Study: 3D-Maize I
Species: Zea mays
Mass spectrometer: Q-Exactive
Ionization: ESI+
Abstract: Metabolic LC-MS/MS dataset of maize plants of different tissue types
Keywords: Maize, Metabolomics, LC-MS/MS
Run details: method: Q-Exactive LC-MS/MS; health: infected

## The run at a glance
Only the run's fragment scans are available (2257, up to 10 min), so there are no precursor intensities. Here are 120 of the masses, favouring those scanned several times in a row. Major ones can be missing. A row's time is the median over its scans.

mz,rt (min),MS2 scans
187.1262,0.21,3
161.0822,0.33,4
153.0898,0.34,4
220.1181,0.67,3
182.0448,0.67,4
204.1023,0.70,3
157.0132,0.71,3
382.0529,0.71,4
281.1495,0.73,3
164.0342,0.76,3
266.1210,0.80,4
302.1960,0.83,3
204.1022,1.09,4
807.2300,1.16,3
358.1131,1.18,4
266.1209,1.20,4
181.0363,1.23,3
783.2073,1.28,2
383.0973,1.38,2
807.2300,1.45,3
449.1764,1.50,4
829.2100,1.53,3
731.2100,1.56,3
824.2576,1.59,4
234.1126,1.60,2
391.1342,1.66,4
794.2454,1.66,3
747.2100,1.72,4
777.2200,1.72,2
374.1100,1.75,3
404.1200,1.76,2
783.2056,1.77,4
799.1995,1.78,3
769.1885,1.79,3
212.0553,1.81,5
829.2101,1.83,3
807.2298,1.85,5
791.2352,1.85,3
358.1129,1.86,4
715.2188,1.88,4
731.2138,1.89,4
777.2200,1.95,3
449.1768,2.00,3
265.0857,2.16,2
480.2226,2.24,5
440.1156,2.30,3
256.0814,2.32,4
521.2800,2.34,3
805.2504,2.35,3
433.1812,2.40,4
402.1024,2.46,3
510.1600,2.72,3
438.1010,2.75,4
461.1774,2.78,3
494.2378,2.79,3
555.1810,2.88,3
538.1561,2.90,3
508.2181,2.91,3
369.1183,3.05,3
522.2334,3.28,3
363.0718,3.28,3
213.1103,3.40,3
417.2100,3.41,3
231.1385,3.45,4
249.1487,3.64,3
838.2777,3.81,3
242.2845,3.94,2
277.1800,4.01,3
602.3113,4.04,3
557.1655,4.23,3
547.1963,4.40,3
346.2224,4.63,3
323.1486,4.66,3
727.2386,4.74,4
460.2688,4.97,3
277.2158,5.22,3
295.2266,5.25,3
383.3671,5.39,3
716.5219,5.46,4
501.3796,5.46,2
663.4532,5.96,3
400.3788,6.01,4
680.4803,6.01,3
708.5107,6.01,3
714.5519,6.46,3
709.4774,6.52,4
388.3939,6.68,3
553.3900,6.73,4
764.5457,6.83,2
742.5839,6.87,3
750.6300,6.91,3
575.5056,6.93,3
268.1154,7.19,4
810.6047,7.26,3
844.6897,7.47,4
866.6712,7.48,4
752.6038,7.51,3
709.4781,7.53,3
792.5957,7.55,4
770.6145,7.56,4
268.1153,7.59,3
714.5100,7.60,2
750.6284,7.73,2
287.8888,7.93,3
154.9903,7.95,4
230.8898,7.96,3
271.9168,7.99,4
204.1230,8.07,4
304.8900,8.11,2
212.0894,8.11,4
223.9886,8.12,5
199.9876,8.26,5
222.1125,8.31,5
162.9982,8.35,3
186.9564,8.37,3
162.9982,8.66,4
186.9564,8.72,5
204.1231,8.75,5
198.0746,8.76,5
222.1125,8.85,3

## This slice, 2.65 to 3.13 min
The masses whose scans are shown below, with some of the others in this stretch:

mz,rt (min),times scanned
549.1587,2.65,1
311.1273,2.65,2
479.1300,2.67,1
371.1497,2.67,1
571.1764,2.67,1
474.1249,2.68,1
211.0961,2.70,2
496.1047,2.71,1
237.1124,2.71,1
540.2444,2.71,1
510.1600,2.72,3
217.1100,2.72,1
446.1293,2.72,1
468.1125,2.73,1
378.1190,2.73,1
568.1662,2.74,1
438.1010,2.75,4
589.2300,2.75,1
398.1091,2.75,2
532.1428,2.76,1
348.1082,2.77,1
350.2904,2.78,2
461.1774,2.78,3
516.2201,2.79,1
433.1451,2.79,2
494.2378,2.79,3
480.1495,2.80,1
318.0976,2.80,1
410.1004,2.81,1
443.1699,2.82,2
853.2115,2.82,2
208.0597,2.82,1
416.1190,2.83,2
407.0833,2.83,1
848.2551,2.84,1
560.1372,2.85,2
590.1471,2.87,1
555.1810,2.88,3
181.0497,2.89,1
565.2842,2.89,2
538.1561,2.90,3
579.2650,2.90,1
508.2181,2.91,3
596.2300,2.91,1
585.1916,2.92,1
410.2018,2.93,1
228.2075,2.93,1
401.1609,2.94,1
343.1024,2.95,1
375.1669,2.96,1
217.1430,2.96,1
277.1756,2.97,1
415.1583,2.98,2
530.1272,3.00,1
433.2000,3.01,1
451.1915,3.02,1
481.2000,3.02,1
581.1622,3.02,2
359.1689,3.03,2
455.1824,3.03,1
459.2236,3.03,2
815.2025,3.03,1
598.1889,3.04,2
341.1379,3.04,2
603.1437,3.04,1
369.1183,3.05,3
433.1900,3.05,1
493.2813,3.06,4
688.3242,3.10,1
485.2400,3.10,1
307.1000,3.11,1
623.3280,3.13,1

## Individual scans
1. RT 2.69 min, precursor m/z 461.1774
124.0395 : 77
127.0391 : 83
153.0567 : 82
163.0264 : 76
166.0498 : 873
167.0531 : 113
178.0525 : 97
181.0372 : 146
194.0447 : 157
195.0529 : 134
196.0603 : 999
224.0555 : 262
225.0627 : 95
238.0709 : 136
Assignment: C19H29N2O11+; most likely C19H25NO11 as [M+NH4]+. No structure assigned. A better scan would help confirm this.
Assigned peaks:
- m/z 124.0395 C6H6NO2+
- m/z 127.0391 C6H7O3+
- m/z 166.0498 C8H8NO3+
- m/z 181.0372 C8H7NO4+•
- m/z 194.0447 C9H8NO4+
- m/z 195.0529 C9H9NO4+•
- m/z 196.0603 C9H10NO4+
- m/z 224.0555 C10H10NO5+
- m/z 238.0709 C11H12NO5+

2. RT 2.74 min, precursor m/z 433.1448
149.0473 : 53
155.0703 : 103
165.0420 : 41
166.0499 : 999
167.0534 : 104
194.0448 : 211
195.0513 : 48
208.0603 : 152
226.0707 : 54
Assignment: Tentative composition C17H25N2O11+.
Assigned peaks:
- m/z 155.0703 C8H11O3+
- m/z 166.0499 C8H8NO3+
- m/z 194.0448 C9H8NO4+
- m/z 195.0513 C6H11O7+
- m/z 208.0603 C10H10NO4+
- m/z 226.0707 C10H12NO5+

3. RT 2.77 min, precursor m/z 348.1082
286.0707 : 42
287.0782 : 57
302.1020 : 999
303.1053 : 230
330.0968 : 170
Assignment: Candidate ion formulas, none certain: C17H18NO7+ 0.96. Top candidate: [M+H]+ of C17H17NO7. Assuming C17H18NO7+: assigned ions: 330.0968 C17H16NO6+, 302.1020 C16H16NO5+, 286.0707 C15H12NO5+.

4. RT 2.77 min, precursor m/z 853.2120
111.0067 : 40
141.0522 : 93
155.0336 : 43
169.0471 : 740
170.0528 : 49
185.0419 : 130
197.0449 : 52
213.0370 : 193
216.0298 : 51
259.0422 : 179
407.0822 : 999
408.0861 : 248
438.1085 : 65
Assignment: C34H42N2NaO22+; most likely C17H21NO11 as [2M+Na]+. No structure assigned. Another ion of the same compound would help confirm this.
Assigned peaks:
- m/z 141.0522 C5H10NaO3+
- m/z 155.0336 C7H7O4+
- m/z 169.0471 C6H10NaO4+
- m/z 185.0419 C6H10NaO5+
- m/z 197.0449 C9H9O5+
- m/z 213.0370 C7H10NaO6+
- m/z 216.0298 C11H6NO4+

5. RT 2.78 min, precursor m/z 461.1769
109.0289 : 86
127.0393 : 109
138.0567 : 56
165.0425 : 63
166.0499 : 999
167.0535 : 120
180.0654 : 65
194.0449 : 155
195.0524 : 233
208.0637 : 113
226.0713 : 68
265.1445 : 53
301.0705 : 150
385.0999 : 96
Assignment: C19H29N2O11+; most likely C19H25NO11 as [M+NH4]+. No structure assigned.
Assigned peaks:
- m/z 109.0289 C6H5O2+
- m/z 127.0393 C6H7O3+
- m/z 166.0499 C8H8NO3+
- m/z 180.0654 C9H10NO3+
- m/z 194.0449 C9H8NO4+
- m/z 195.0524 C9H9NO4+•
- m/z 208.0637 C13H8N2O+•
- m/z 226.0713 C10H12NO5+
- m/z 265.1445 C15H21O4+
- m/z 301.0705 C16H13O6+

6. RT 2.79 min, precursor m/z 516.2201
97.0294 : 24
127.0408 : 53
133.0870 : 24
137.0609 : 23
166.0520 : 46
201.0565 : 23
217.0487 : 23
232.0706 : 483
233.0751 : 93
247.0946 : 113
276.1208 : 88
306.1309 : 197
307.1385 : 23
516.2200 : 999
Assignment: C25H35NNaO9+; most likely C25H35NO9 as [M+Na]+. No structure assigned.
Assigned peaks:
- m/z 97.0294 C5H5O2+
- m/z 133.0870 C6H13O3+
- m/z 137.0609 C8H9O2+
- m/z 232.0706 C11H13NaO4+•
- m/z 247.0946 C12H16NaO4+
- m/z 276.1208 C13H19NNaO4+
- m/z 306.1309 C14H21NNaO5+
- m/z 307.1385 C13H23O8+
- m/z 516.2200 precursor
Possible structures for C25H35NO9 [M+Na]+ (probability):
- COc1cc(C(NCCO)C(CO)Oc2c(OC)cc(C=CCO)cc2OC)cc(OC)c1OC (0.44)
- COc1cc(C(C(CO)Oc2c(OC)cc(C=CCO)cc2OC)N(C)CCO)cc(OC)c1O (in silico) (0.04)
- not listed (0.52)

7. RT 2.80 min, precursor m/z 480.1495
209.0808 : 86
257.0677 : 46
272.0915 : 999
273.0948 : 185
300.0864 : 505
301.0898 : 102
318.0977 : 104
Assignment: Losses from the precursor: C6H10O5 to 318.0977, C6H12O6 to 300.0864. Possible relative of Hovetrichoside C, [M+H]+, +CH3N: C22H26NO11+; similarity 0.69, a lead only.

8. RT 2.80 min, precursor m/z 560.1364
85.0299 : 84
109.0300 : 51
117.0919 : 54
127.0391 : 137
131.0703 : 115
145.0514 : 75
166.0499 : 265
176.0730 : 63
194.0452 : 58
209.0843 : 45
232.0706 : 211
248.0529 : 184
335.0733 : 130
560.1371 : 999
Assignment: Tentative composition C24H27NNaO13+. A better scan would help confirm this.
Assigned peaks:
- m/z 117.0919 C6H13O2+
- m/z 127.0391 C6H7O3+
- m/z 131.0703 C6H11O3+
- m/z 166.0499 C8H8NO3+
- m/z 194.0452 C9H8NO4+
- m/z 209.0843 C14H11NO+•
- m/z 232.0706 C11H13NaO4+•
- m/z 248.0529 C10H11NNaO5+
- m/z 335.0733 C14H16NaO8+
- m/z 560.1371 precursor

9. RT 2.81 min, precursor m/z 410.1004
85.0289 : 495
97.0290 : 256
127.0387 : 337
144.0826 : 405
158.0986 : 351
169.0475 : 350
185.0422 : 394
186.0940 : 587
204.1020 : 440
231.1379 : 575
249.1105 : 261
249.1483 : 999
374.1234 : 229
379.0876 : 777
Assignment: Losses from the precursor: HCl to 374.1234. Fragments with one fitting formula: 97.0290 C5H5O2+, 85.0289 C4H5O2+.

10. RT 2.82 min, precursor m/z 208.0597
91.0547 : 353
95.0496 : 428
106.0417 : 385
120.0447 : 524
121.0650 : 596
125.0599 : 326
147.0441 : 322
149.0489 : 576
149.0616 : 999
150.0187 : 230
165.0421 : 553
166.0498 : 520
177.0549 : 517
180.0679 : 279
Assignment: Tentative composition C10H10NO4+. This spectrum alone may not be enough to confirm it.
Assigned peaks:
- m/z 91.0547 C7H7+
- m/z 95.0496 C6H7O+
- m/z 106.0417 C7H6O+•
- m/z 120.0447 C7H6NO+
- m/z 121.0650 C8H9O+
- m/z 125.0599 C7H9O2+
- m/z 147.0441 C9H7O2+
- m/z 150.0187 C7H4NO3+
- m/z 165.0421 C8H7NO3+•
- m/z 166.0498 C8H8NO3+

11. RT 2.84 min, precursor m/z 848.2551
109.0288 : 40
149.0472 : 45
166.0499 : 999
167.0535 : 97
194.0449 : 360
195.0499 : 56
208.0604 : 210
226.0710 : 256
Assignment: Comes out with scan 4, and together they fit one molecule, C17H21NO11, as [2M+Na]+ there and [2M+NH4]+ here. The ion is then C34H46N3O22+.
Assigned peaks:
- m/z 109.0288 C6H5O2+
- m/z 166.0499 C8H8NO3+
- m/z 194.0449 C9H8NO4+
- m/z 208.0604 C10H10NO4+
- m/z 226.0710 C10H12NO5+

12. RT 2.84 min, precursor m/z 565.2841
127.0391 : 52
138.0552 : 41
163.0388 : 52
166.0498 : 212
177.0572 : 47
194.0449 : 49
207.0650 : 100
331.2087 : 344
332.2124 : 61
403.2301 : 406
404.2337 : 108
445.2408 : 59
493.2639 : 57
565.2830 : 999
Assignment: Fragments with one fitting formula: 138.0552 C7H8NO2+, 127.0391 C6H7O3+.

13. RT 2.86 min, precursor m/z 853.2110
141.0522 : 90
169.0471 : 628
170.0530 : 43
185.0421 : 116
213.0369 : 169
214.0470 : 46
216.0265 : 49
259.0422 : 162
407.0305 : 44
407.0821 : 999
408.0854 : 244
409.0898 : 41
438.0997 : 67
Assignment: C34H42N2NaO22+; most likely C17H21NO11 as [2M+Na]+. No structure assigned. Another ion of the same compound would help confirm this.
Assigned peaks:
- m/z 141.0522 C5H10NaO3+
- m/z 169.0471 C6H10NaO4+
- m/z 185.0421 C6H10NaO5+
- m/z 213.0369 C7H10NaO6+
- m/z 214.0470 C10H9NNaO3+
- m/z 216.0265 C9H7NNaO4+
- m/z 438.0997 C26H16NO6+

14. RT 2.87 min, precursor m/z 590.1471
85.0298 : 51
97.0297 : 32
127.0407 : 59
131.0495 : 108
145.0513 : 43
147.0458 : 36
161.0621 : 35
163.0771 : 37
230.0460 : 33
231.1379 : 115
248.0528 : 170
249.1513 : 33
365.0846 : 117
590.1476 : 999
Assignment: C25H29NNaO14+; most likely C25H29NO14 as [M+Na]+. No structure assigned.
Assigned peaks:
- m/z 131.0495 C9H7O+
- m/z 230.0460 C12H8NO4+
- m/z 231.1379 C15H19O2+
- m/z 248.0528 C10H11NNaO5+
- m/z 249.1513 C18H19N+•
- m/z 365.0846 C15H18NaO9+
- m/z 590.1476 precursor

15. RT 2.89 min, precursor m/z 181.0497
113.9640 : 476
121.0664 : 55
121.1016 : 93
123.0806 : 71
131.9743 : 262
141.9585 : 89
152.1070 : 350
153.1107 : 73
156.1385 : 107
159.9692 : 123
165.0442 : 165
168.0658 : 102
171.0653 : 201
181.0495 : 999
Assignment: Tentative composition C9H9O4+. A better scan would help confirm this. Some main peaks are unassigned, so the spectrum may be mixed.

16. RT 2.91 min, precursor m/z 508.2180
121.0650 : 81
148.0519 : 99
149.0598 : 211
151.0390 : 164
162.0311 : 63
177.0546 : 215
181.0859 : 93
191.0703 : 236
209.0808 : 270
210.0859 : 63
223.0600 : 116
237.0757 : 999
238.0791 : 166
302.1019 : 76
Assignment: C25H34NO10+; most likely C25H30O10 as [M+NH4]+. No structure assigned.
Assigned peaks:
- m/z 121.0650 C8H9O+
- m/z 149.0598 C9H9O2+
- m/z 151.0390 C8H7O3+
- m/z 177.0546 C10H9O3+
- m/z 181.0859 C10H13O3+
- m/z 191.0703 C11H11O3+
- m/z 209.0808 C11H13O4+
- m/z 223.0600 C11H11O5+
- m/z 237.0757 C12H13O5+
- m/z 302.1019 C16H16NO5+

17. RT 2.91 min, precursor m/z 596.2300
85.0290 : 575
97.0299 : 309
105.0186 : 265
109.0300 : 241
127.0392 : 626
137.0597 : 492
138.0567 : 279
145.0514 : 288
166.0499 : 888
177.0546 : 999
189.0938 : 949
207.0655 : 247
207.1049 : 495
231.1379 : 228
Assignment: Fragments with one fitting formula: 145.0514 C7H5N4+, 127.0392 C6H7O3+, 105.0186 C3H5O4+, 85.0290 C4H5O2+.

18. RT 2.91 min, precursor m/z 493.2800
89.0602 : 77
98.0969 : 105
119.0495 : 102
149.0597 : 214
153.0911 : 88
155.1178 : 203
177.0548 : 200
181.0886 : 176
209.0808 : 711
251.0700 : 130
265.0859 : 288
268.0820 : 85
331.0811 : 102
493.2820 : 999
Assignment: [M+H]+ of C28H36N4O4; a weak lead is O=C1C2c3cc(ccc3OC2c2ccc(O)cc2)C2CC(O)=NCCCN1CCCCNCCCN2 or something close to it. A better scan would help confirm this.
Assigned peaks:
- m/z 98.0969 C6H12N+
- m/z 119.0495 C8H7O+
- m/z 149.0597 C9H9O2+
- m/z 153.0911 C9H13O2+
- m/z 155.1178 C8H15N2O+
- m/z 177.0548 C10H9O3+
- m/z 181.0886 C13H11N+•
- m/z 209.0808 C11H13O4+
- m/z 251.0700 C16H11O3+
- m/z 265.0859 C17H13O3+
- m/z 493.2820 precursor
Possible structures for C28H36N4O4 [M+H]+ (probability):
- O=C1C2c3cc(ccc3OC2c2ccc(O)cc2)C2CC(O)=NCCCN1CCCCNCCCN2 (0.28)
- O=C1CC2NCCCNCCCCN(CCCN1)C(=O)C=Cc1ccc(O)c(c1)Oc1ccc2cc1 (0.10)
- O=C1CC2NCCCNCCCCN(CCCN1)C(=O)C1c3c(cccc32)OC1c1ccc(O)cc1 (0.09)
- O=C1CC2NCCCCNCCCN(CCCN1)C(=O)C1c3cc2ccc3OC1c1ccc(O)cc1 (0.05)
- not listed (0.48)

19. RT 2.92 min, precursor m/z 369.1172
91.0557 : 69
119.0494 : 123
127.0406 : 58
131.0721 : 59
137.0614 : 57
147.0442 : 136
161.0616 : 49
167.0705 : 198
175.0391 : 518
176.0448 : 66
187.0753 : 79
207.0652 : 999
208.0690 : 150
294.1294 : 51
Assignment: Losses from the precursor: C6H10O5 to 207.0652. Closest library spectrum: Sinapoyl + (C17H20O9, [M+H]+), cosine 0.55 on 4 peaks; too weak to name it.

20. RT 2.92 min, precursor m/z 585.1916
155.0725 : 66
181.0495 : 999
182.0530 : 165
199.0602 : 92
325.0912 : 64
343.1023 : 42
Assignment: Elutes with scan 14, and the two masses fit one molecule, C25H29NO14, as [M+Na]+ there and [M+NH4]+ here. The ion is then C25H33N2O14+.
Assigned peaks:
- m/z 181.0495 C9H9O4+
- m/z 199.0602 C9H11O5+
- m/z 325.0912 C15H17O8+
- m/z 343.1023 C15H19O9+

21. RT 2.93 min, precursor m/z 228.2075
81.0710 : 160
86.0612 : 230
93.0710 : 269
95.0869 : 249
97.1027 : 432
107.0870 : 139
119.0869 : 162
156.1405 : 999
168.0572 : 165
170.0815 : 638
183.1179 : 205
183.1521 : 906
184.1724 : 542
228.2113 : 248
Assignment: Tentative composition C12H26N3O+. A better scan would help confirm this.

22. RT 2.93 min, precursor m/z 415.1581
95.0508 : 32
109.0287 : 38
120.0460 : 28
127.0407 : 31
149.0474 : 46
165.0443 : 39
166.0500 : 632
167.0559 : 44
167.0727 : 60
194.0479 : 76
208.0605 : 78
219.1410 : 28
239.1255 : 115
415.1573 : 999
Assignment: The ion is C17H28NaO10+. Another ion of the same compound would help confirm this.

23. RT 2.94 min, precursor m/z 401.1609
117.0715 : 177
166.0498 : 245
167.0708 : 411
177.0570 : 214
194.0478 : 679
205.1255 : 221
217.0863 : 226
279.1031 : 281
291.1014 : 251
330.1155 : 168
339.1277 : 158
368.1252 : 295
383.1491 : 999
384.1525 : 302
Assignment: Likely calcium adduct ion: CaC17H28N3O4Na+.

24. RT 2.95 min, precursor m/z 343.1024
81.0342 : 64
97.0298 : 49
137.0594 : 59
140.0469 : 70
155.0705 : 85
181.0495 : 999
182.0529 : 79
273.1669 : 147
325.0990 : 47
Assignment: Tentative composition C15H19O9+. This spectrum alone may not be enough to confirm it.
Assigned peaks:
- m/z 81.0342 C5H5O+
- m/z 137.0594 C8H9O2+
- m/z 155.0705 C8H11O3+
- m/z 181.0495 C9H9O4+
Possible structures for C15H20O10 [M+H-H2O]+ (probability):
- COc1cc(C(=O)OCC2OC(O)C(O)C(O)C2O)cc(OC)c1O (0.20)
- Benzoic acid + 1O, 2MeO, O-Hex, COc1cc(C(=O)OC2OC(CO)C(O)C(O)C2O)cc(OC)c1O (0.03)
- not listed (0.77)

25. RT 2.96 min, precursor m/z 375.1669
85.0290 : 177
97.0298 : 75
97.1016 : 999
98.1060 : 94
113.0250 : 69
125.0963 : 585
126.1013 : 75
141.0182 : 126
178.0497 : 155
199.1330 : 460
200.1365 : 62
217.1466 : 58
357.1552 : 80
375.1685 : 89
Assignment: Fragments with one fitting formula: 125.0963 C8H13O+, 97.1016 C7H13+, 85.0290 C4H5O2+. Candidate ion formulas, none certain: C18H23N4O5+ 0.18.

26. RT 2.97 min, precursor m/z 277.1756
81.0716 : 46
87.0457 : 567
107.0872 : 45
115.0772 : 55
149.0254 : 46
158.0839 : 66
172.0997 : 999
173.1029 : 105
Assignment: Tentative composition C12H25N2O5+. This spectrum alone may not be enough to confirm it.
Assigned peaks:
- m/z 172.0997 C11H12N2+•

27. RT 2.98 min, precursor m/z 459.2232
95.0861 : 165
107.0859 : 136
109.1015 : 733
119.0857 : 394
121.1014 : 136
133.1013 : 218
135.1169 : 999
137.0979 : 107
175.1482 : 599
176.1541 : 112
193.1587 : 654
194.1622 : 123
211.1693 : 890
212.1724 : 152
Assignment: [M+H]+ of C22H34O10; a weak lead is CC1=CC(=O)CC(C)(C)C1CCC(C)OC1OC(COC(=O)CC(=O)O)C(O)C(O)C1O or something close to it.
Assigned peaks:
- m/z 95.0861 C7H11+
- m/z 107.0859 C8H11+
- m/z 109.1015 C8H13+
- m/z 119.0857 C9H11+
- m/z 121.1014 C9H13+
- m/z 133.1013 C10H13+
- m/z 135.1169 C10H15+
- m/z 175.1482 C13H19+
- m/z 193.1587 C13H21O+
- m/z 211.1693 C13H23O2+

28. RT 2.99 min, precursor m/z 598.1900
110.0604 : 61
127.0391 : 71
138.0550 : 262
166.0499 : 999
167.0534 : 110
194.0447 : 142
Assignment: Fragments with one fitting formula: 138.0550 C7H8NO2+, 127.0391 C6H7O3+, 110.0604 C6H8NO+.

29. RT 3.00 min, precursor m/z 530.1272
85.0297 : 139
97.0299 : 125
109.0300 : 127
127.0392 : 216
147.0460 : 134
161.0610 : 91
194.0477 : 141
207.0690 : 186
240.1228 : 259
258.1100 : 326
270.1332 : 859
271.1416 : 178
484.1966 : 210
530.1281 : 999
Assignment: C23H25NNaO12+; most likely C23H25NO12 as [M+Na]+. No structure assigned. Another ion of the same compound would help confirm this.
Assigned peaks:
- m/z 127.0392 C6H7O3+
- m/z 161.0610 C10H9O2+
- m/z 207.0690 C14H9NO+•
- m/z 240.1228 C12H18NO4+
- m/z 258.1100 C13H17NNaO3+
- m/z 270.1332 C13H20NO5+
- m/z 271.1416 C13H21NO5+•
- m/z 530.1281 precursor

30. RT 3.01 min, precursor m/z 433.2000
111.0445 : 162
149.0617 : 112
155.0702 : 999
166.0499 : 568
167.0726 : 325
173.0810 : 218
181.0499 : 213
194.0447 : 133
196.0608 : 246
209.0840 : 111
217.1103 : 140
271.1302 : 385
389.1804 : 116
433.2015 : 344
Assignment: Fragments with one fitting formula: 111.0445 C6H7O2+.

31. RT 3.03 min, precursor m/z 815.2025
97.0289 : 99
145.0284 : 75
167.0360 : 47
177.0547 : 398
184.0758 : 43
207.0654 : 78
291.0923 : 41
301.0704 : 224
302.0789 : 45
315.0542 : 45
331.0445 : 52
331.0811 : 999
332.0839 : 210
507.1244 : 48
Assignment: Likely COc1cc(-c2cc(=O)c3c(O)cc(OC4OC(C(=O)O)C(O)C(O)C4OC4OC(COC(=O)C=Cc5ccc(O)cc5)C(O)C(O)C4O)cc3o2)cc(OC)c1O or a close isomer (C38H38O20, [M+H]+). Likely class: Flavonoids.
Assigned peaks:
- m/z 97.0289 C5H5O2+
- m/z 145.0284 C9H5O2+
- m/z 177.0547 C10H9O3+
- m/z 207.0654 C11H11O4+
- m/z 291.0923 C8H19O11+
- m/z 301.0704 C16H13O6+
- m/z 331.0445 C16H11O8+
- m/z 331.0811 C17H15O7+

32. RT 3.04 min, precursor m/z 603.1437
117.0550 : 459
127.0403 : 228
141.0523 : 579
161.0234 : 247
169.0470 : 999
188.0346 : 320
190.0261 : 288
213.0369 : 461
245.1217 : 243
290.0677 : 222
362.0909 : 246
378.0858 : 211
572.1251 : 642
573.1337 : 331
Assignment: Losses from the precursor: CH2O to 573.1337. Fragments with one fitting formula: 117.0550 C5H9O3+.

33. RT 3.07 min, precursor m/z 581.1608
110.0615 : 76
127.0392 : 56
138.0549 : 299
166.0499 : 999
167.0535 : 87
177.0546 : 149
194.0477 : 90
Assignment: Fragments with one fitting formula: 138.0549 C7H8NO2+, 127.0392 C6H7O3+.

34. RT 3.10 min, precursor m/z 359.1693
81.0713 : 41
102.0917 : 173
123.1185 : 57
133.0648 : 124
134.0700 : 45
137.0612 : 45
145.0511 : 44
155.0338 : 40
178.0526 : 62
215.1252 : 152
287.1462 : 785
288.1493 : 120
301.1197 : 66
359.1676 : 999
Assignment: Fragments with one fitting formula: 145.0511 C7H5N4+, 102.0917 C5H12NO+.

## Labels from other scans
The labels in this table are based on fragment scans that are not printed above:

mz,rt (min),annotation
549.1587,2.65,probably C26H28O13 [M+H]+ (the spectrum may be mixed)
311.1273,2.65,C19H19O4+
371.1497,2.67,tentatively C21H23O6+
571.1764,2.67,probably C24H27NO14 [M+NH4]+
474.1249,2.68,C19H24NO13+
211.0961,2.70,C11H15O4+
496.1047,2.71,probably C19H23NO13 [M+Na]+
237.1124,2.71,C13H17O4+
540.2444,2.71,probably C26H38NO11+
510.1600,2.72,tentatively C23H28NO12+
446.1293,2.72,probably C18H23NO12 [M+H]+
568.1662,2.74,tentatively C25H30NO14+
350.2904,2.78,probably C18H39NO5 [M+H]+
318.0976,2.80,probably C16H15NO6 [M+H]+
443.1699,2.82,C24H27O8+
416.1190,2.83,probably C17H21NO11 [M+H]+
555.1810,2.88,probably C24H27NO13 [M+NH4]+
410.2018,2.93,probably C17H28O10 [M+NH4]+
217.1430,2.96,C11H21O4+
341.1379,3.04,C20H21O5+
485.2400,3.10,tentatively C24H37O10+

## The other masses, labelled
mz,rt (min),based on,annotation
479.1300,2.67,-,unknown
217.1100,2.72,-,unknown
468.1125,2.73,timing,probably [M+Na]+ of the molecule that gives 446.1293 (C18H23NO12)
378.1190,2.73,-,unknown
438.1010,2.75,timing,probably [M+Na]+ of the molecule that gives 416.1190 (C17H21NO11)
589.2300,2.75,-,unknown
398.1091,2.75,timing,probably [M+H-H2O]+ of the molecule that gives 416.1190 (C17H21NO11)
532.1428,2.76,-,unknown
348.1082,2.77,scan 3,unknown
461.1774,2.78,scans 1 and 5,probably C19H25NO11 [M+NH4]+
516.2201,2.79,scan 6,probably C25H35NO9 [M+Na]+
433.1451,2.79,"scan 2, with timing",probably [M+NH4]+ of the molecule that gives 416.1190 (C17H21NO11)
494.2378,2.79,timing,probably [M+H]+ of the molecule that gives 516.2201 (C25H35NO9)
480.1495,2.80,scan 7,unknown
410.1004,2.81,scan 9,unknown
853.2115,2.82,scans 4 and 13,probably C17H21NO11 [2M+Na]+
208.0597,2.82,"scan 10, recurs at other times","tentatively C10H10NO4+ (perhaps background, or a peak's tail)"
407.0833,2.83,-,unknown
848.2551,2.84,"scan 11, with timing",probably [2M+NH4]+ of the molecule that gives 416.1190 (C17H21NO11)
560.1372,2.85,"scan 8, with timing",probably [M+Na]+ of the molecule that gives 555.1810 (C24H27NO13)
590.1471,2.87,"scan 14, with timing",probably [M+Na]+ of the molecule that gives 585.1916 (C25H29NO14)
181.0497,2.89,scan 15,tentatively C9H9O4+ (the spectrum may be mixed)
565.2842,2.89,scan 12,unknown
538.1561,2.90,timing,probably [M+H]+ of the molecule that gives 555.1810 (C24H27NO13)
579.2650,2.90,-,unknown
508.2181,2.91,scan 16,probably C25H30O10 [M+NH4]+
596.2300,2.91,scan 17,unknown
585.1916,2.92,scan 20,probably C25H29NO14 [M+NH4]+
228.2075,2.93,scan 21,tentatively C12H26N3O+
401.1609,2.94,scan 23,probably a calcium adduct ion
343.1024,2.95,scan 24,tentatively C15H19O9+
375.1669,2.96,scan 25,unknown
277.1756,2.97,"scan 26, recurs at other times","tentatively C12H25N2O5+ (perhaps background, or a peak's tail)"
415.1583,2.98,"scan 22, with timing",probably [M+Na]+ of the molecule that gives 410.2018 (C17H28O10)
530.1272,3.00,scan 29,probably C23H25NO12 [M+Na]+
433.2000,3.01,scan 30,unknown
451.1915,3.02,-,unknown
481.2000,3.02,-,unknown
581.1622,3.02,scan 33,unknown
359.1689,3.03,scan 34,unknown
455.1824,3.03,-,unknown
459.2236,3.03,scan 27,"tentatively CC1=CC(=O)CC(C)(C)C1CCC(C)OC1OC(COC(=O)CC(=O)O)C(O)C(O)C1O or an isomer, C22H34O10 [M+H]+"
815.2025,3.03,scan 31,"likely COc1cc(-c2cc(=O)c3c(O)cc(OC4OC(C(=O)O)C(O)C(O)C4OC4OC(COC(=O)C=Cc5ccc(O)cc5)C(O)C(O)C4O)cc3o2)cc(OC)c1O or an isomer, C38H38O20 [M+H]+"
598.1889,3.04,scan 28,unknown
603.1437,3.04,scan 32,unknown
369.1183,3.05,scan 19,unknown
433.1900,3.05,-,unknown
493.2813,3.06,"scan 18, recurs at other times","tentatively O=C1C2c3cc(ccc3OC2c2ccc(O)cc2)C2CC(O)=NCCCN1CCCCNCCCN2 or an isomer, C28H36N4O4 [M+H]+ (perhaps background, or a peak's tail)"
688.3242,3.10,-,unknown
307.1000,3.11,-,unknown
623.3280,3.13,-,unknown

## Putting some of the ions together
- At 2.72 min, 2 masses probably come from one molecule, C18H23NO12: 446.1293 [M+H]+ and 468.1125 [M+Na]+.
- At 2.79 min, 2 masses probably come from one molecule, C25H35NO9: 516.2201 [M+Na]+ and 494.2378 [M+H]+.
- At 2.83 min, 5 masses probably come from one molecule, C17H21NO11: 416.1190 [M+H]+, 438.1010 [M+Na]+, 433.1451 [M+NH4]+, 398.1091 [M+H-H2O]+ and 848.2551 [2M+NH4]+.
- At 2.88 min, 3 masses probably come from one molecule, C24H27NO13: 555.1810 [M+NH4]+, 538.1561 [M+H]+ and 560.1372 [M+Na]+.
- At 2.92 min, 2 masses probably come from one molecule, C25H29NO14: 585.1916 [M+NH4]+ and 590.1471 [M+Na]+.
- At 2.93 min, 2 masses probably come from one molecule, C17H28O10: 410.2018 [M+NH4]+ and 415.1583 [M+Na]+.